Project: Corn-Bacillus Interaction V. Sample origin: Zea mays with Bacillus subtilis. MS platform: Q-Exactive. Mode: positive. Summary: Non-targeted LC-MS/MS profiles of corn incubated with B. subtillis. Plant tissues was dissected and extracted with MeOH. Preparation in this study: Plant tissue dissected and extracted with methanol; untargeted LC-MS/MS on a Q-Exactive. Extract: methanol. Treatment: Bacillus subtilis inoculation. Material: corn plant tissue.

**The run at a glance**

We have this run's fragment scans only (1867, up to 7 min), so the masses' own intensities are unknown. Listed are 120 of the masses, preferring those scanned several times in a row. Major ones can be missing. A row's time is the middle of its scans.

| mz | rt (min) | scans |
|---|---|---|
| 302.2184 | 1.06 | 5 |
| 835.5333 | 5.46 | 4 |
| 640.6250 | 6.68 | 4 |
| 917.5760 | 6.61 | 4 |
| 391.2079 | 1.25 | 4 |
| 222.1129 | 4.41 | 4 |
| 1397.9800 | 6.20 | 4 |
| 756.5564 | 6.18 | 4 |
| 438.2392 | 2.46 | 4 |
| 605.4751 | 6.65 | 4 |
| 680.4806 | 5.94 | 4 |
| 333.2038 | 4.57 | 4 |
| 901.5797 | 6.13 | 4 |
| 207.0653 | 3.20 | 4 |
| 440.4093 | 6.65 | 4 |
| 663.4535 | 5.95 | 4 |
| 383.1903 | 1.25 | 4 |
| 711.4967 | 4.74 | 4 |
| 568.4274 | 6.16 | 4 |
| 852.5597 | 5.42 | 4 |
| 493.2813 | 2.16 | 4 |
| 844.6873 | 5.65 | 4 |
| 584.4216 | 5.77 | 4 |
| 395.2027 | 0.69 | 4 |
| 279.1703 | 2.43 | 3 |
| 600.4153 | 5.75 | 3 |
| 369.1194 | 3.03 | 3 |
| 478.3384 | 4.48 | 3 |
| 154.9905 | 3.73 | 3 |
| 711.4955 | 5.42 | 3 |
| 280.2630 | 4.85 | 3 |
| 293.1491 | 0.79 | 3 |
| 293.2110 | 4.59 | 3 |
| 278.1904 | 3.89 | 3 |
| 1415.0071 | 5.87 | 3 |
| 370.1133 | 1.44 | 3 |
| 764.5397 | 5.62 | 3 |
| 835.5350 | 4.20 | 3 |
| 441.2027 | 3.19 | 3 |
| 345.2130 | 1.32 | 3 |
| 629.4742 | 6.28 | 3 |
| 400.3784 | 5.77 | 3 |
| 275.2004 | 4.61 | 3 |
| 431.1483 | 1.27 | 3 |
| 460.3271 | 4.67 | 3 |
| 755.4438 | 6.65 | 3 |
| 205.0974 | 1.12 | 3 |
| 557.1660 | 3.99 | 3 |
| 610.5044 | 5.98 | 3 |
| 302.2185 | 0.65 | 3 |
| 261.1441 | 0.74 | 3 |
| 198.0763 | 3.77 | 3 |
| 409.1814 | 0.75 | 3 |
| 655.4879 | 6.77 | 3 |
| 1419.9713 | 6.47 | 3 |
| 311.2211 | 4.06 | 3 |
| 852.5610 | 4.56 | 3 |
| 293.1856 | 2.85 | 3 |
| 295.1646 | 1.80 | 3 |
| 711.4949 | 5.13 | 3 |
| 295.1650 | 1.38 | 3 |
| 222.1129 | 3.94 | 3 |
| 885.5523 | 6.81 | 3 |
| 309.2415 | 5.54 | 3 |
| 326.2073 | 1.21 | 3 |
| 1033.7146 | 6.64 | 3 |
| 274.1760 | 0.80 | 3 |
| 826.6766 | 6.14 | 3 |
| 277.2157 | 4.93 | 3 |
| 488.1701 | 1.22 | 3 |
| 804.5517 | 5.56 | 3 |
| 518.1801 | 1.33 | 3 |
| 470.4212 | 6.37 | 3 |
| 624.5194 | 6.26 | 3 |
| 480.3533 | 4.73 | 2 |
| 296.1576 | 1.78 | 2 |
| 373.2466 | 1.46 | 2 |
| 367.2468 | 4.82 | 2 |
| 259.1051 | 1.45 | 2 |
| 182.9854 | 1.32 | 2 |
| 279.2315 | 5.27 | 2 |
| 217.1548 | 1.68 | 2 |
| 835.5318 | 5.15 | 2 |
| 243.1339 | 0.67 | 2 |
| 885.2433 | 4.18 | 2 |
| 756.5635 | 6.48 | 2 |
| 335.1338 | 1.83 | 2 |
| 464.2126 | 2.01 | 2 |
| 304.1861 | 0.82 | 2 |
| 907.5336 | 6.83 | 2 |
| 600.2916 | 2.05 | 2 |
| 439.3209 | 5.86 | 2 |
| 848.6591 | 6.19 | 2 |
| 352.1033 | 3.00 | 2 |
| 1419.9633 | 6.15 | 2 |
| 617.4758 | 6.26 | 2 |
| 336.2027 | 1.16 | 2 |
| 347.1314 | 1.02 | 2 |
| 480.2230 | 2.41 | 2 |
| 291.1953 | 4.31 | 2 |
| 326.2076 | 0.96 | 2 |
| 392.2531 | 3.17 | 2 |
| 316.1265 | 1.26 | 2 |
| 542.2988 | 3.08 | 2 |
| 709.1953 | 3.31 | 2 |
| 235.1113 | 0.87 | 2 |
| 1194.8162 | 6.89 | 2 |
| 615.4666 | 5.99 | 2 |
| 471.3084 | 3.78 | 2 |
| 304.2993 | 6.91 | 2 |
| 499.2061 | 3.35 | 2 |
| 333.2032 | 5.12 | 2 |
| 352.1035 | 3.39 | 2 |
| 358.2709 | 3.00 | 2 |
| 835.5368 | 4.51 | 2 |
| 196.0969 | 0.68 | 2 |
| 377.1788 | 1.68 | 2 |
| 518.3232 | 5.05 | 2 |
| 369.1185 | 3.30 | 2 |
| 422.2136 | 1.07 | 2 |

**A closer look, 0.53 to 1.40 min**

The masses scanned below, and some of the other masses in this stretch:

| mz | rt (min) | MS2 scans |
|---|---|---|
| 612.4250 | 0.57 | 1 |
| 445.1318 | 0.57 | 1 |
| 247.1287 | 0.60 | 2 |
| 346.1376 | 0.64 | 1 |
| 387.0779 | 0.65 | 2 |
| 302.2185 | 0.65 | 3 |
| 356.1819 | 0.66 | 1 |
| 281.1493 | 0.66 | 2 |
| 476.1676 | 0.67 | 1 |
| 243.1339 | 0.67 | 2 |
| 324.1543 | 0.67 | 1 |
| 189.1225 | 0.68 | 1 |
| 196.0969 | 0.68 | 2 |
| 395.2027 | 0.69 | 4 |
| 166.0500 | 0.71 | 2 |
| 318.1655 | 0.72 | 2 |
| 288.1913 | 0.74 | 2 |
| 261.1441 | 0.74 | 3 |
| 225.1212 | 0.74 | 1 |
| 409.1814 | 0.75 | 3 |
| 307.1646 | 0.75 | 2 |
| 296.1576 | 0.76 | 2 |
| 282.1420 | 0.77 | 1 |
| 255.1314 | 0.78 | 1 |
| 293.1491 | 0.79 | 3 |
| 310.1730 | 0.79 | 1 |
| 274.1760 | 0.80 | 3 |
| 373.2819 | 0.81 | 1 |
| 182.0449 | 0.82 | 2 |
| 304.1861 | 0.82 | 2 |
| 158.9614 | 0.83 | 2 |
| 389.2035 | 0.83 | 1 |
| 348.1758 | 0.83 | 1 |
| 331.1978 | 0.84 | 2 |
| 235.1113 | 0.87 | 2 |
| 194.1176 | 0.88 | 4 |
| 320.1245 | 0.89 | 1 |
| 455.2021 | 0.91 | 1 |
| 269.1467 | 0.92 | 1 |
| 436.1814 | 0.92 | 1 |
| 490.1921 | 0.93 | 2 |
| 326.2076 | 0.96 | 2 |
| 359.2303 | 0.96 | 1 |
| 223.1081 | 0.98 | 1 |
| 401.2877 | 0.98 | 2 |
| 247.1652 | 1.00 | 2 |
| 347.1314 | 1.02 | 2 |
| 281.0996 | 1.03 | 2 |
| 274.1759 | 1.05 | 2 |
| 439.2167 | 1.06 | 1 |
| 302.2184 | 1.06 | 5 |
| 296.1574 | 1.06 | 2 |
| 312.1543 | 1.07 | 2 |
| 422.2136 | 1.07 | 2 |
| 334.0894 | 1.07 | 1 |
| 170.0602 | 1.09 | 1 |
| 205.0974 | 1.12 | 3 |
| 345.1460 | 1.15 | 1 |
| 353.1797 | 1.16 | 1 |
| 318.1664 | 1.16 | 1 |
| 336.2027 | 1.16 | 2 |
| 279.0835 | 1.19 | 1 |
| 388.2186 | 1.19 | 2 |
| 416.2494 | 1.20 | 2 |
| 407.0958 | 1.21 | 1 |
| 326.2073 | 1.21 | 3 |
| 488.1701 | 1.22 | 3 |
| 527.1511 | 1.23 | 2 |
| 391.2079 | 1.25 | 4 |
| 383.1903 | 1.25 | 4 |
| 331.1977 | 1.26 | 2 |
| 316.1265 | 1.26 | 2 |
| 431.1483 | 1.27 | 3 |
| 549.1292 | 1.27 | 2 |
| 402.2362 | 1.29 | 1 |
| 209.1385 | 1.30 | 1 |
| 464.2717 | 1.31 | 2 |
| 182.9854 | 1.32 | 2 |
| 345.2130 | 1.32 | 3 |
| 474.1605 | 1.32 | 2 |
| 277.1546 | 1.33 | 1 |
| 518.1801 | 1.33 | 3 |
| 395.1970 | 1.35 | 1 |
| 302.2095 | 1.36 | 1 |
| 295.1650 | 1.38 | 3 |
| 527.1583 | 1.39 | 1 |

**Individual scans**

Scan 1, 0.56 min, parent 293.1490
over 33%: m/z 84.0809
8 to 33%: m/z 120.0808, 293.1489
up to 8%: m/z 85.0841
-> Best ion formula, uncertain: C15H21N2O4+. Confidence 0.52.
Fragment ions: 84.0809 = C5H10N+; 120.0808 = C8H10N+; 293.1489 = C15H21N2O4+ precursor

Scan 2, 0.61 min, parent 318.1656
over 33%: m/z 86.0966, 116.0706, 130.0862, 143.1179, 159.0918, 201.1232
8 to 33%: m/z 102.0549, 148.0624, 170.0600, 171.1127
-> Best ion formula, uncertain: C13H24N3O6+. Confidence 0.70.
Fragment ions: 86.0966 = C5H12N+; 102.0549 = C4H8NO2+; 116.0706 = C5H10NO2+; 130.0862 = C6H12NO2+; 143.1179 = C7H15N2O+; 148.0624 = C8H8N2O+•; 159.0918 = C10H11N2+; 170.0600 = C11H8NO+; 171.1127 = C8H15N2O2+; 201.1232 = C9H17N2O3+
Structure candidates for C13H23N3O6 [M+H]+, most likely first: Gly-Leu-Glu, CC(C)CC(NC(=O)CN)C(=O)NC(CCC(=O)O)C(=O)O: 7%; Gly-Ile-Glu, CCC(C)C(NC(=O)CN)C(=O)NC(CCC(=O)O)C(=O)O: 3%; not listed: 90%

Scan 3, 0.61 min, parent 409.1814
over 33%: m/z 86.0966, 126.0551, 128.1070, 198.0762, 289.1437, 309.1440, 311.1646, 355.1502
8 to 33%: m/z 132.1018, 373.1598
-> Best ion formula, uncertain: C16H29N2O10+. Confidence 0.70.
Fragment ions: 86.0966 = C5H12N+; 126.0551 = C6H8NO2+; 128.1070 = C7H14NO+; 132.1018 = C6H14NO2+; 198.0762 = C9H12NO4+; 309.1440 = C15H21N2O5+; 355.1502 = C16H23N2O7+ (3 H2O lost); 373.1598 = C16H25N2O8+ (2 H2O lost)
Structure candidates for C16H28N2O10 [M+H]+, most likely first: N-(1-deoxyfructos-1-yl)-isoleucyl-aspartate, CCC(C)C(NCC1(O)OCC(O)C(O)C1O)C(=O)NC(CC(=O)O)C(=O)O: 40%; not listed: 60%

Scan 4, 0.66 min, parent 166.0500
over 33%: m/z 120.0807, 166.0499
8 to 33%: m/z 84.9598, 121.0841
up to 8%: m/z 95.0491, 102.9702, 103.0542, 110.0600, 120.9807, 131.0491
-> Best ion formula, uncertain: C8H8NO3+. This scan alone may not settle the call. Much of the strong signal is not assigned to this ion.

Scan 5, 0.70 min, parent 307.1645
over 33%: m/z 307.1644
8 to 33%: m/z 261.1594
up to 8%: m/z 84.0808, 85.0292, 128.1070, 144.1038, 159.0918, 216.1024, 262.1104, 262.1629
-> Best ion formula, uncertain: C16H23N2O4+. This scan alone may not settle the call. Confidence 0.77.
Fragment ions: 84.0808 = C5H10N+; 128.1070 = C7H14NO+; 159.0918 = C10H11N2+; 216.1024 = C13H14NO2+ (C3H9NO2 lost); 261.1594 = C15H21N2O2+ (CH2O2 lost); 307.1644 = C16H23N2O4+ precursor

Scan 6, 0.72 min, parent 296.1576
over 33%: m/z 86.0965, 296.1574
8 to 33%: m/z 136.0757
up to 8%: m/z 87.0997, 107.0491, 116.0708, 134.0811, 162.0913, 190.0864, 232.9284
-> C12H23N3NaO4+; most likely C12H23N3O4 as [M+Na]+. No structure assigned. Another ion of the same compound would help confirm this. Confidence 0.92.
Fragment ions: 86.0965 = C5H12N+; 134.0811 = C5H12NO3+; 136.0757 = C8H10NO+; 296.1574 = C12H23N3NaO4+ precursor

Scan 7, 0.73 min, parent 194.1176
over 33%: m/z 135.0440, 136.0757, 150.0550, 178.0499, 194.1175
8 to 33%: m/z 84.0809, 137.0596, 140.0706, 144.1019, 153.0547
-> The ion is C11H16NO2+. Confidence 0.98.
Fragment ions: 84.0809 = C5H10N+; 135.0440 = C8H7O2+ (C3H9N lost); 136.0757 = C8H10NO+ (C3H6O lost); 137.0596 = C8H9O2+ (C3H7N lost); 140.0706 = C7H10NO2+ (C4H6 lost); 144.1019 = C7H14NO2+ (C4H2 lost); 150.0550 = C8H8NO2+ (C3H8 lost); 194.1175 = C11H16NO2+ precursor

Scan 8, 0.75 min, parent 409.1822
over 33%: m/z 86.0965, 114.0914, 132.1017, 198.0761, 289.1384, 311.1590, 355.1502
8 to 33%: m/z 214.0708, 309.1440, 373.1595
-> Best ion formula, uncertain: C16H29N2O10+. This scan alone may not settle the call. Confidence 0.67.
Fragment ions: 86.0965 = C5H12N+; 114.0914 = C6H12NO+; 132.1017 = C6H14NO2+; 198.0761 = C9H12NO4+; 214.0708 = C9H12NO5+; 289.1384 = C12H21N2O6+; 309.1440 = C15H21N2O5+; 311.1590 = C15H23N2O5+; 355.1502 = C16H23N2O7+ (3 H2O lost); 373.1595 = C16H25N2O8+ (2 H2O lost)
Structure candidates for C16H28N2O10 [M+H]+, most likely first: N-(1-deoxyfructos-1-yl)-isoleucyl-aspartate, CCC(C)C(NCC1(O)OCC(O)C(O)C1O)C(=O)NC(CC(=O)O)C(=O)O: 25%; not listed: 75%

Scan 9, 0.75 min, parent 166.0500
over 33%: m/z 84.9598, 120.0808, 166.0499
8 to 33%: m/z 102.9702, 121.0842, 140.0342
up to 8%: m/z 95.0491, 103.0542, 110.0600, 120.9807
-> Best ion formula, uncertain: C8H8NO3+. This scan alone may not settle the call. Much of the strong signal is not assigned to this ion.

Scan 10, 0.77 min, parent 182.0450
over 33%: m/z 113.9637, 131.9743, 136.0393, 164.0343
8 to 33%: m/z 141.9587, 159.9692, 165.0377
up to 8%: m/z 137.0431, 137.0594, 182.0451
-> Likely DIBOA, O=C1C(O)Oc2ccccc2N1O or a close isomer (C8H7NO4, [M+H]+). Confidence 0.75.
Fragment ions: 136.0393 = C7H6NO2+ (CH2O2 lost); 164.0343 = C8H6NO3+ (H2O lost); 182.0451 = C8H8NO4+ precursor
Structure candidates for C8H7NO4 [M+H]+, most likely first: DIBOA, O=C1C(O)Oc2ccccc2N1O: 46%; O=C1Nc2ccc(O)cc2OC1O: 4%; not listed: 50%

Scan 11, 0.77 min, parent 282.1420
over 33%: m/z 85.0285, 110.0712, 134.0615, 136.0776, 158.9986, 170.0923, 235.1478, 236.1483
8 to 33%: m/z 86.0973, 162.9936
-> By mass alone: 170.0923 C7H12N3O2+, 110.0712 C5H8N3+, 86.0973 C5H12N+, 85.0285 C4H5O2+.

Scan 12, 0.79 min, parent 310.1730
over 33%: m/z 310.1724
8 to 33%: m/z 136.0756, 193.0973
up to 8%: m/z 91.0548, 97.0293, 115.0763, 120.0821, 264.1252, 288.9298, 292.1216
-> C13H25N3NaO4+; most likely C13H25N3O4 as [M+Na]+. No structure assigned. Another ion of the same compound would help confirm this. Confidence 0.92.
Fragment ions: 91.0548 = C7H7+; 97.0293 = C5H5O2+; 115.0763 = C6H11O2+; 136.0756 = C8H10NO+; 193.0973 = C10H13N2O2+; 310.1724 = C13H25N3NaO4+ precursor

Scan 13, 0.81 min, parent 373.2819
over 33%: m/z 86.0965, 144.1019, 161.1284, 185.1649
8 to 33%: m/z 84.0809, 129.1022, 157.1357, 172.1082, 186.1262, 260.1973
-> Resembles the [M+H]+ spectrum of leucylvalyllysine (CC(C)CC(N)C(=O)NC(C(=O)NC(CCCCN)C(=O)O)C(C)C, m/z 359.2653); the precursor differs by +CH2. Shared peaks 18, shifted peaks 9. Likely C18H36N4O4, observed as [M+H]+. The link is tentative.
Fragment ions: 84.0809 = C5H10N+; 86.0965 = C5H12N+; 129.1022 = C6H13N2O+; 144.1019 = C7H14NO2+; 161.1284 = C7H17N2O2+; 185.1649 = C10H21N2O+; 260.1973 = C12H26N3O3+

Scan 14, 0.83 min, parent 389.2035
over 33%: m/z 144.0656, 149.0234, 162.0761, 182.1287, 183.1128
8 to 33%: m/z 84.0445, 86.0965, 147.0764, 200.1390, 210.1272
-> The ion is C16H29N4O7+. Another ion of the same compound would help confirm this. Confidence 0.92.
Fragment ions: 84.0445 = C4H6NO+; 86.0965 = C5H12N+; 144.0656 = C6H10NO3+; 147.0764 = C5H11N2O3+; 149.0234 = C8H5O3+; 162.0761 = C6H12NO4+; 182.1287 = C9H16N3O+; 183.1128 = C9H15N2O2+; 200.1390 = C9H18N3O2+; 210.1272 = C15H16N+

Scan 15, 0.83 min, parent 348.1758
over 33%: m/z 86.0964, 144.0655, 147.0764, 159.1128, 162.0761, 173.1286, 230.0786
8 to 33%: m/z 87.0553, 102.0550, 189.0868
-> C14H26N3O7+; most likely C14H25N3O7 as [M+H]+. No structure assigned. Confidence 0.97.
Fragment ions: 86.0964 = C5H12N+; 87.0553 = C3H7N2O+; 102.0550 = C4H8NO2+; 144.0655 = C6H10NO3+; 147.0764 = C5H11N2O3+; 159.1128 = C7H15N2O2+; 162.0761 = C6H12NO4+; 173.1286 = C8H17N2O2+; 189.0868 = C7H13N2O4+; 230.0786 = C10H14O6+•

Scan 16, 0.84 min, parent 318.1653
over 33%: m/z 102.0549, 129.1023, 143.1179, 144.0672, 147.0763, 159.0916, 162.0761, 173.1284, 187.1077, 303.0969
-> Best ion formula, uncertain: C13H24N3O6+. The call may need more than this one scan. Confidence 0.66.
Fragment ions: 102.0549 = C4H8NO2+; 129.1023 = C6H13N2O+; 143.1179 = C7H15N2O+; 144.0672 = C9H8N2+•; 147.0763 = C5H11N2O3+; 159.0916 = C10H11N2+; 162.0761 = C6H12NO4+; 173.1284 = C8H17N2O2+; 187.1077 = C8H15N2O3+

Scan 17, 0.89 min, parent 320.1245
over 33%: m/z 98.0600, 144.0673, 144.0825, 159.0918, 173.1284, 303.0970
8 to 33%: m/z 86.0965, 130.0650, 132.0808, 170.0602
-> [M+H]+ of C15H17N3O5; a weak lead is Tryptophyl-Aspartate, NC(Cc1c[nH]c2ccccc12)C(=O)NC(CC(=O)O)C(=O)O or something close to it. Confidence 0.65. Class: Carboxylic acids and derivatives.
Fragment ions: 86.0965 = C5H12N+; 98.0600 = C5H8NO+; 130.0650 = C9H8N+; 132.0808 = C9H10N+; 144.0673 = C9H8N2+•; 159.0918 = C10H11N2+; 170.0602 = C11H8NO+; 303.0970 = C15H15N2O5+ (NH3 lost)

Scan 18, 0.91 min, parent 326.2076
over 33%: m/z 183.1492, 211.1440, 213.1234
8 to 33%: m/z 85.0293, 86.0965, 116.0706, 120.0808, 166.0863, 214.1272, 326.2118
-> C16H28N3O4+; most likely C16H27N3O4 as [M+H]+. No structure assigned. Confidence 0.94. Class: Polypeptides.
Fragment ions: 85.0293 = C4H5O2+; 86.0965 = C5H12N+; 116.0706 = C5H10NO2+; 120.0808 = C8H10N+; 166.0863 = C9H12NO2+; 183.1492 = C10H19N2O+; 211.1440 = C11H19N2O2+; 213.1234 = C10H17N2O3+
Structure candidates for C16H27N3O4 [M+H]+, most likely first: Ile-Pro-Pro, CCC(C)C(N)C(=O)N1CCCC1C(=O)N1CCCC1C(=O)O: 47%; Leu-Pro-Pro, CC(C)CC(N)C(=O)N1CCCC1C(=O)N1CCCC1C(=O)O: 32%; not listed: 21%

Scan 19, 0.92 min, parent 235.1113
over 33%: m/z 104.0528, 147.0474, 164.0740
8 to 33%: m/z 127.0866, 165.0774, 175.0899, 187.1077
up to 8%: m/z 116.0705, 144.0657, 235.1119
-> C9H19N2O3S+; most likely C9H18N2O3S as [M+H]+. No structure assigned. Confidence 0.99. Class: Carboxylic acids and derivatives.
Fragment ions: 104.0528 = C4H10NS+; 116.0705 = C5H10NO2+; 127.0866 = C6H11N2O+; 144.0657 = C6H10NO3+ (C3H9NS lost); 147.0474 = C6H11O2S+ (C3H8N2O lost); 164.0740 = C6H14NO2S+ (C3H5NO lost); 175.0899 = C7H15N2OS+ (C2H4O2 lost); 187.1077 = C8H15N2O3+ (CH4S lost); 235.1119 = C9H19N2O3S+ precursor
Structure candidates for C9H18N2O3S [M+H]+, most likely first: COC(=O)C(CCSC)NC(=O)C(C)N (in silico): 12%; not listed: 88%

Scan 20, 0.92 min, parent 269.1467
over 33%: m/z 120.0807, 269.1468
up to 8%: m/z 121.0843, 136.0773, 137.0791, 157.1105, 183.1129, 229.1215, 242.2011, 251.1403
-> C11H22N2NaO4+; most likely C11H22N2O4 as [M+Na]+. No structure assigned. Confidence 0.93. Class: Carboxylic acids and derivatives. Another ion of the same compound would help confirm this.
Fragment ions: 120.0807 = C8H10N+; 183.1129 = C9H15N2O2+; 269.1468 = C11H22N2NaO4+ precursor

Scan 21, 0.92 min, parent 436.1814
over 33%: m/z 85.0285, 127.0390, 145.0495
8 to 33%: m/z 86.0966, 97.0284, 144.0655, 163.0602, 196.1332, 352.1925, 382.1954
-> C18H30NO11+; most likely C18H26O11 as [M+NH4]+. No structure assigned. Confidence 0.98.
Fragment ions: 85.0285 = C4H5O2+; 97.0284 = C5H5O2+; 127.0390 = C6H7O3+; 145.0495 = C6H9O4+; 163.0602 = C6H11O5+; 196.1332 = C11H18NO2+
Structure candidates for C18H26O11 [M+NH4]+, most likely first: OCC1OC(OC2C(Oc3ccccc3)OC(CO)C(O)C2O)C(O)C(O)C1O: 22%; OCC1OC(OC2C(CO)OC(Oc3ccccc3)C(O)C2O)C(O)C(O)C1O: 17%; not listed: 61%

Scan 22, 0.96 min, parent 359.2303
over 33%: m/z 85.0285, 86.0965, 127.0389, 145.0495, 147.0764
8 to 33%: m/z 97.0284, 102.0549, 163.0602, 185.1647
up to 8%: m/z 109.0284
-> By mass alone: 147.0764 C5H11N2O3+, 109.0284 C6H5O2+, 102.0549 C4H8NO2+, 86.0965 C5H12N+, 85.0285 C4H5O2+.

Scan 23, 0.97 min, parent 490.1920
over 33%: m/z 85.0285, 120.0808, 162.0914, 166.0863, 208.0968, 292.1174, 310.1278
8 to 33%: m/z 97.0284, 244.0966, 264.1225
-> The ion is C21H32NO12+. Confidence 1.00. Class: Carboxylic acids and derivatives.
Fragment ions: 85.0285 = C4H5O2+; 97.0284 = C5H5O2+; 120.0808 = C8H10N+; 162.0914 = C10H12NO+; 166.0863 = C9H12NO2+; 208.0968 = C11H14NO3+; 244.0966 = C14H14NO3+; 264.1225 = C14H18NO4+; 292.1174 = C15H18NO5+; 310.1278 = C15H20NO6+

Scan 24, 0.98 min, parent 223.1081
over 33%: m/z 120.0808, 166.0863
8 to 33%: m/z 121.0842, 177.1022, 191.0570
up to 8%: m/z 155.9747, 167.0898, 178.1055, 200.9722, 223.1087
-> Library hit: Glycyl-L-phenylalanine; C11H14N2O3; [M+H]+; NCC(=O)NC(Cc1ccccc1)C(=O)O. Belongs to Organic acids and derivatives > Carboxylic acids and derivatives.
Fragment ions: 120.0808 = C8H10N+ phenylalanine immonium; 166.0863 = C9H12NO2+ (piece *NC(Cc1ccccc1)C(=O)O); 177.1022 = C10H13N2O+ (CH2O2 lost); 223.1087 = C11H15N2O3+ precursor

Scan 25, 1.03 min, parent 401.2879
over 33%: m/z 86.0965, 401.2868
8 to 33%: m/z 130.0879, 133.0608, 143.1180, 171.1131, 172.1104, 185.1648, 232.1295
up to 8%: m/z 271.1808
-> C18H37N6O4+; most likely C18H36N6O4 as [M+H]+. No structure assigned. Confidence 0.94. Class: Polypeptides.
Fragment ions: 86.0965 = C5H12N+; 133.0608 = C4H9N2O3+; 143.1180 = C7H15N2O+; 171.1131 = C8H15N2O2+; 185.1648 = C10H21N2O+; 232.1295 = C9H18N3O4+; 401.2868 = C18H37N6O4+ precursor

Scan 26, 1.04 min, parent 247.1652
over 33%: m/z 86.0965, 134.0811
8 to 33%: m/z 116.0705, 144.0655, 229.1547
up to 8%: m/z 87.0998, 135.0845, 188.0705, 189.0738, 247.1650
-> Elutes with scan 20, and the two masses fit one molecule, C11H22N2O4, as [M+Na]+ there and [M+H]+ here. The ion is then C11H23N2O4+.
Fragment ions: 86.0965 = C5H12N+; 116.0705 = C5H10NO2+; 134.0811 = C5H12NO3+; 247.1650 = C11H23N2O4+ precursor

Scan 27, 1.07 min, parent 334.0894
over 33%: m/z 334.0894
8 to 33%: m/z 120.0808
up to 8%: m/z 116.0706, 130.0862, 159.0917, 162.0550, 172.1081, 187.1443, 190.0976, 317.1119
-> Best ion formula, uncertain: C14H17NNaO7+. Another ion of the same compound would help confirm this. Confidence 0.64.
Fragment ions: 116.0706 = C5H10NO2+; 120.0808 = C8H10N+; 130.0862 = C6H12NO2+; 162.0550 = C9H8NO2+; 334.0894 = C14H17NNaO7+ precursor

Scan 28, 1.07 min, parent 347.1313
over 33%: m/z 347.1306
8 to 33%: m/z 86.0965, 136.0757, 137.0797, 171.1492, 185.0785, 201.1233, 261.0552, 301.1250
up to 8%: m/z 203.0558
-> Losses from the precursor: CH2O2 to 301.1250, C6H10O5 to 185.0785. By mass alone: 136.0757 C8H10NO+, 86.0965 C5H12N+.

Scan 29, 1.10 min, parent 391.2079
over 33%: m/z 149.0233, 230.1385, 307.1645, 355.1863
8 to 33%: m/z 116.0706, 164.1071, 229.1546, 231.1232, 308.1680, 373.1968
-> Losses from the precursor: H2O to 373.1968, 2 H2O to 355.1863, C6H10O5 to 229.1546. By mass alone: 164.1071 C10H14NO+, 116.0706 C5H10NO2+.

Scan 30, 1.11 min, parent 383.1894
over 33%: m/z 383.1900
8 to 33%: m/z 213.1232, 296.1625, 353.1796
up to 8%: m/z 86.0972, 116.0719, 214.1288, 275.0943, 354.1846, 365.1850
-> C15H28N4NaO6+; most likely C15H28N4O6 as [M+Na]+. No structure assigned. This scan alone may not settle the call. Confidence 0.73.
Fragment ions: 86.0972 = C5H12N+; 213.1232 = C10H17N2O3+; 353.1796 = C14H26N4NaO5+ (CH2O lost); 383.1900 = C15H28N4NaO6+ precursor

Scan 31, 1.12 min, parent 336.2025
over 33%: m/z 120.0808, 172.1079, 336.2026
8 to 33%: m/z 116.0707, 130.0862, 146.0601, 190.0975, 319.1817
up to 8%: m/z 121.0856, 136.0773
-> C16H26N5O3+; most likely C16H25N5O3 as [M+H]+. No structure assigned. Confidence 0.99. Class: Carboxylic acids and derivatives.
Fragment ions: 116.0707 = C5H10NO2+; 120.0808 = C8H10N+; 130.0862 = C6H12NO2+; 146.0601 = C9H8NO+; 172.1079 = C7H14N3O2+; 190.0975 = C10H12N3O+; 336.2026 = C16H26N5O3+ precursor
Structure candidates for C16H25N5O3 [M+H]+, most likely first: COC(=O)C(CCCNC(=N)N)NC(=O)C(N)Cc1ccccc1 (in silico): 9%; N=C(N)NCCCCC(NC(=O)C(N)Cc1ccccc1)C(=O)O (in silico): 4%; not listed: 87%

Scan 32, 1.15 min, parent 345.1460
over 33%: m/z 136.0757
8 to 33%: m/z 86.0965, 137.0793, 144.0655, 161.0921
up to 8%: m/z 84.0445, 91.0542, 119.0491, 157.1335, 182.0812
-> Tentative: Tyr-Tyr (C18H20N2O5, [M+H]+), O=C(NC(Cc1ccc(O)cc1)C(=O)O)C(N)Cc1ccc(O)cc1, or a close isomer. (Organic acids and derivatives / Carboxylic acids and derivatives).
Fragment ions: 84.0445 = C4H6NO+; 86.0965 = C5H12N+; 91.0542 = C7H7+; 119.0491 = C8H7O+; 136.0757 = C8H10NO+; 182.0812 = C9H12NO3+

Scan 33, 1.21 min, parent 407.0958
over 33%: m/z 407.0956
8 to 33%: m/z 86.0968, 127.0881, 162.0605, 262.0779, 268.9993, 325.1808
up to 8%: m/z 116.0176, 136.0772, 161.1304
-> By mass alone: 86.0968 C5H12N+.

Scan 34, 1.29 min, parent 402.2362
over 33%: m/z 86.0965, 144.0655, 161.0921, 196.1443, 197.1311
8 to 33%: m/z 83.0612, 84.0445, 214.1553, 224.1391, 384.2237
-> C17H32N5O6+; most likely C17H31N5O6 as [M+H]+. No structure assigned. Confidence 0.99. Class: Polypeptides.
Fragment ions: 83.0612 = C4H7N2+; 84.0445 = C4H6NO+; 86.0965 = C5H12N+; 144.0655 = C6H10NO3+; 161.0921 = C6H13N2O3+; 196.1443 = C10H18N3O+; 214.1553 = C10H20N3O2+; 224.1391 = C11H18N3O2+; 384.2237 = C17H30N5O5+ (H2O lost)
Structure candidates for C17H31N5O6 [M+H]+, most likely first: COC(=O)C(CCC(N)=O)NC(=O)C(CC(C)C)NC(=O)C(N)CCC(N)=O (in silico): 19%; not listed: 81%

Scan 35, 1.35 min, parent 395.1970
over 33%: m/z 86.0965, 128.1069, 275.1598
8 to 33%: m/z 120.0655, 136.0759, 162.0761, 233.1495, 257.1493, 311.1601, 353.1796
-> By mass alone: 136.0759 C8H10NO+, 120.0655 C4H10NO3+, 86.0965 C5H12N+.

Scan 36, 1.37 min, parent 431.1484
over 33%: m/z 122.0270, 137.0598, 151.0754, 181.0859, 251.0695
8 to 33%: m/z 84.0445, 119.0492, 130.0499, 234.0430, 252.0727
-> C18H27N2O8S+; most likely C18H26N2O8S as [M+H]+. No structure assigned. Confidence 0.99. Class: Carboxylic acids and derivatives.
Fragment ions: 84.0445 = C4H6NO+; 119.0492 = C8H7O+; 122.0270 = C3H8NO2S+; 130.0499 = C5H8NO3+; 137.0598 = C8H9O2+; 151.0754 = C9H11O2+; 181.0859 = C10H13O3+; 234.0430 = C8H12NO5S+
Structure candidates for C18H26N2O8S [M+H]+, most likely first: COc1cc(C(CCO)SCC(NC(=O)CCC(N)C(=O)O)C(=O)O)ccc1O (in silico): 11%; not listed: 89%

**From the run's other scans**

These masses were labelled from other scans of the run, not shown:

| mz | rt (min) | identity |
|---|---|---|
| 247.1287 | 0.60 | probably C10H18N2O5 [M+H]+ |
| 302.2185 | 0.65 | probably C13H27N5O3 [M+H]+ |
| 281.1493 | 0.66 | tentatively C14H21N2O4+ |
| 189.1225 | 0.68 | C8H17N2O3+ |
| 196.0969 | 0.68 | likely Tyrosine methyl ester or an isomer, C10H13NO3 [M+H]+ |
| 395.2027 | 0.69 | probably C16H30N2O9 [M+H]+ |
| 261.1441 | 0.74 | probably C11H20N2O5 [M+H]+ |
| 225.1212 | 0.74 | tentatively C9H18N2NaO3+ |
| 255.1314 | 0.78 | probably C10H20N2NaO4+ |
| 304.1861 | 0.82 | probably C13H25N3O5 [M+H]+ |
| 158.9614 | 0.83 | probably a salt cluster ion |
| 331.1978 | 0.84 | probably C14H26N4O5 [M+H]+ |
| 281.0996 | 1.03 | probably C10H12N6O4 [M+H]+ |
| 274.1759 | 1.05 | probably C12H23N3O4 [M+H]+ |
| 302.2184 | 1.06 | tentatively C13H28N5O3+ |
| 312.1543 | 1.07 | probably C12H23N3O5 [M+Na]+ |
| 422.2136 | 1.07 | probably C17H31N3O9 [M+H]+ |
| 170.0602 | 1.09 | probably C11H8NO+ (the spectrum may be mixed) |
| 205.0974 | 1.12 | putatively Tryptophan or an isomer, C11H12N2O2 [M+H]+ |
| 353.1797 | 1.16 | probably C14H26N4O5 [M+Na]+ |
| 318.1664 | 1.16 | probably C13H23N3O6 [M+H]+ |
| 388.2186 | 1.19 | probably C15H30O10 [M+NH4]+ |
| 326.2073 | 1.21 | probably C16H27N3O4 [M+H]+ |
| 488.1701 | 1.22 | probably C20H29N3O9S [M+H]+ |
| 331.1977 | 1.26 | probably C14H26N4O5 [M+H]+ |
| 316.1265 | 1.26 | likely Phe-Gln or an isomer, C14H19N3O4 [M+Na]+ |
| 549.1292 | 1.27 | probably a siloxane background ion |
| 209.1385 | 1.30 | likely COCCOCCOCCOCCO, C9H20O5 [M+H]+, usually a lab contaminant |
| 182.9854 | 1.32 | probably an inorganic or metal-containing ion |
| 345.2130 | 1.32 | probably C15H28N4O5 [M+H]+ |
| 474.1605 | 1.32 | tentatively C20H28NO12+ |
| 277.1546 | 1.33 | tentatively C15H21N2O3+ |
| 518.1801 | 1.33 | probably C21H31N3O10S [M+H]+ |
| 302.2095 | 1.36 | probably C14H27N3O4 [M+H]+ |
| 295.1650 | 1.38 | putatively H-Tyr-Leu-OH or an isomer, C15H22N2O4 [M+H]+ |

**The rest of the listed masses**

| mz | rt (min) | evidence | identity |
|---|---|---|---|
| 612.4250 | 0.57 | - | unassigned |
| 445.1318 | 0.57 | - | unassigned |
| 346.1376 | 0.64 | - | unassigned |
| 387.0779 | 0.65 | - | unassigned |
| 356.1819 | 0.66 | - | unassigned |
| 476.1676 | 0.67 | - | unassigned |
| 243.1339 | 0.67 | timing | probably [M+H-H2O]+ of the molecule that gives 261.1441 (C11H20N2O5) |
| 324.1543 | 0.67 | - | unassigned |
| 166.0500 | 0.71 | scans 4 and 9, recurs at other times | tentatively C8H8NO3+ (the spectrum may be mixed) (perhaps background, or a peak's tail) |
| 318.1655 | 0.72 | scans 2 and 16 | tentatively C13H24N3O6+ |
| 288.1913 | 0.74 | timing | probably [M+H]+ of the molecule that gives 310.1730 (C13H25N3O4) |
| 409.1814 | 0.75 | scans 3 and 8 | tentatively C16H29N2O10+ |
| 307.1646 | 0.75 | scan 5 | tentatively C16H23N2O4+ |
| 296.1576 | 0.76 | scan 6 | probably C12H23N3O4 [M+Na]+ |
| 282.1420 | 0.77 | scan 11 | unassigned |
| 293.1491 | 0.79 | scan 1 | tentatively C15H21N2O4+ |
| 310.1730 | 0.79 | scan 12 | probably C13H25N3O4 [M+Na]+ |
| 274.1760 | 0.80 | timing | probably [M+H]+ of the molecule that gives 296.1576 (C12H23N3O4) |
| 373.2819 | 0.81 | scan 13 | probably C18H36N4O4 [M+H]+ |
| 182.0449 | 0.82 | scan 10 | likely DIBOA or an isomer, C8H7NO4 [M+H]+ |
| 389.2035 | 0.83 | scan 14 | probably C16H29N4O7+ |
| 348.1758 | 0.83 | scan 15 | probably C14H25N3O7 [M+H]+ |
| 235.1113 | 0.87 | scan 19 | probably C9H18N2O3S [M+H]+ |
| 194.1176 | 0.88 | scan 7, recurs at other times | C11H16NO2+ (perhaps background, or a peak's tail) |
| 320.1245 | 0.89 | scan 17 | tentatively Tryptophyl-Aspartate or an isomer, C15H17N3O5 [M+H]+ |
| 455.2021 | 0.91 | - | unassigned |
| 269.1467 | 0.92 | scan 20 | probably C11H22N2O4 [M+Na]+ |
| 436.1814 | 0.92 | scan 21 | probably C18H26O11 [M+NH4]+ |
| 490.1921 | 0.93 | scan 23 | C21H32NO12+ |
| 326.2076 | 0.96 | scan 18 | probably C16H27N3O4 [M+H]+ |
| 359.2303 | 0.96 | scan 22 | unassigned |
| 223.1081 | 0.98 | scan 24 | putatively Glycyl-L-phenylalanine, C11H14N2O3 [M+H]+ |
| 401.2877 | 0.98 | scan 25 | probably C18H36N6O4 [M+H]+ |
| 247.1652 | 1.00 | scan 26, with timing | probably [M+H]+ of the molecule that gives 269.1467 (C11H22N2O4) |
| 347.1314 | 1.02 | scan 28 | unassigned |
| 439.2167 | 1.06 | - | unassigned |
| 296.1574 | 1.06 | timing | probably [M+Na]+ of the molecule that gives 274.1759 (C12H23N3O4) |
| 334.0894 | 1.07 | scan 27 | tentatively C14H17NNaO7+ |
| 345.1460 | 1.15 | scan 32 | tentatively Tyr-Tyr or an isomer, C18H20N2O5 [M+H]+ |
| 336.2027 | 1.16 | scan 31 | probably C16H25N5O3 [M+H]+ |
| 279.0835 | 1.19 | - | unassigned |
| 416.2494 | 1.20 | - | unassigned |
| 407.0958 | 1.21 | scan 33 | unassigned |
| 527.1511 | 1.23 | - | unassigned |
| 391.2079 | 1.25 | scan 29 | unassigned |
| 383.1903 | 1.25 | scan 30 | probably C15H28N4O6 [M+Na]+ |
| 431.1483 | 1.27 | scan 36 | probably C18H26N2O8S [M+H]+ |
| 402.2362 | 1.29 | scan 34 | probably C17H31N5O6 [M+H]+ |
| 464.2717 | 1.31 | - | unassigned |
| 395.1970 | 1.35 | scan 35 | unassigned |
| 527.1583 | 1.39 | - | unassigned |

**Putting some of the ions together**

- At 0.74 min, 2 masses probably come from one molecule, C11H20N2O5: 261.1441 [M+H]+ and 243.1339 [M+H-H2O]+.
- At 0.76 min, 2 masses probably come from one molecule, C12H23N3O4: 296.1576 [M+Na]+ and 274.1760 [M+H]+.
- At 0.79 min, 2 masses probably come from one molecule, C13H25N3O4: 310.1730 [M+Na]+ and 288.1913 [M+H]+.
- At 0.92 min, 2 masses probably come from one molecule, C11H22N2O4: 269.1467 [M+Na]+ and 247.1652 [M+H]+.
- At 1.05 min, 2 masses probably come from one molecule, C12H23N3O4: 274.1759 [M+H]+ and 296.1574 [M+Na]+.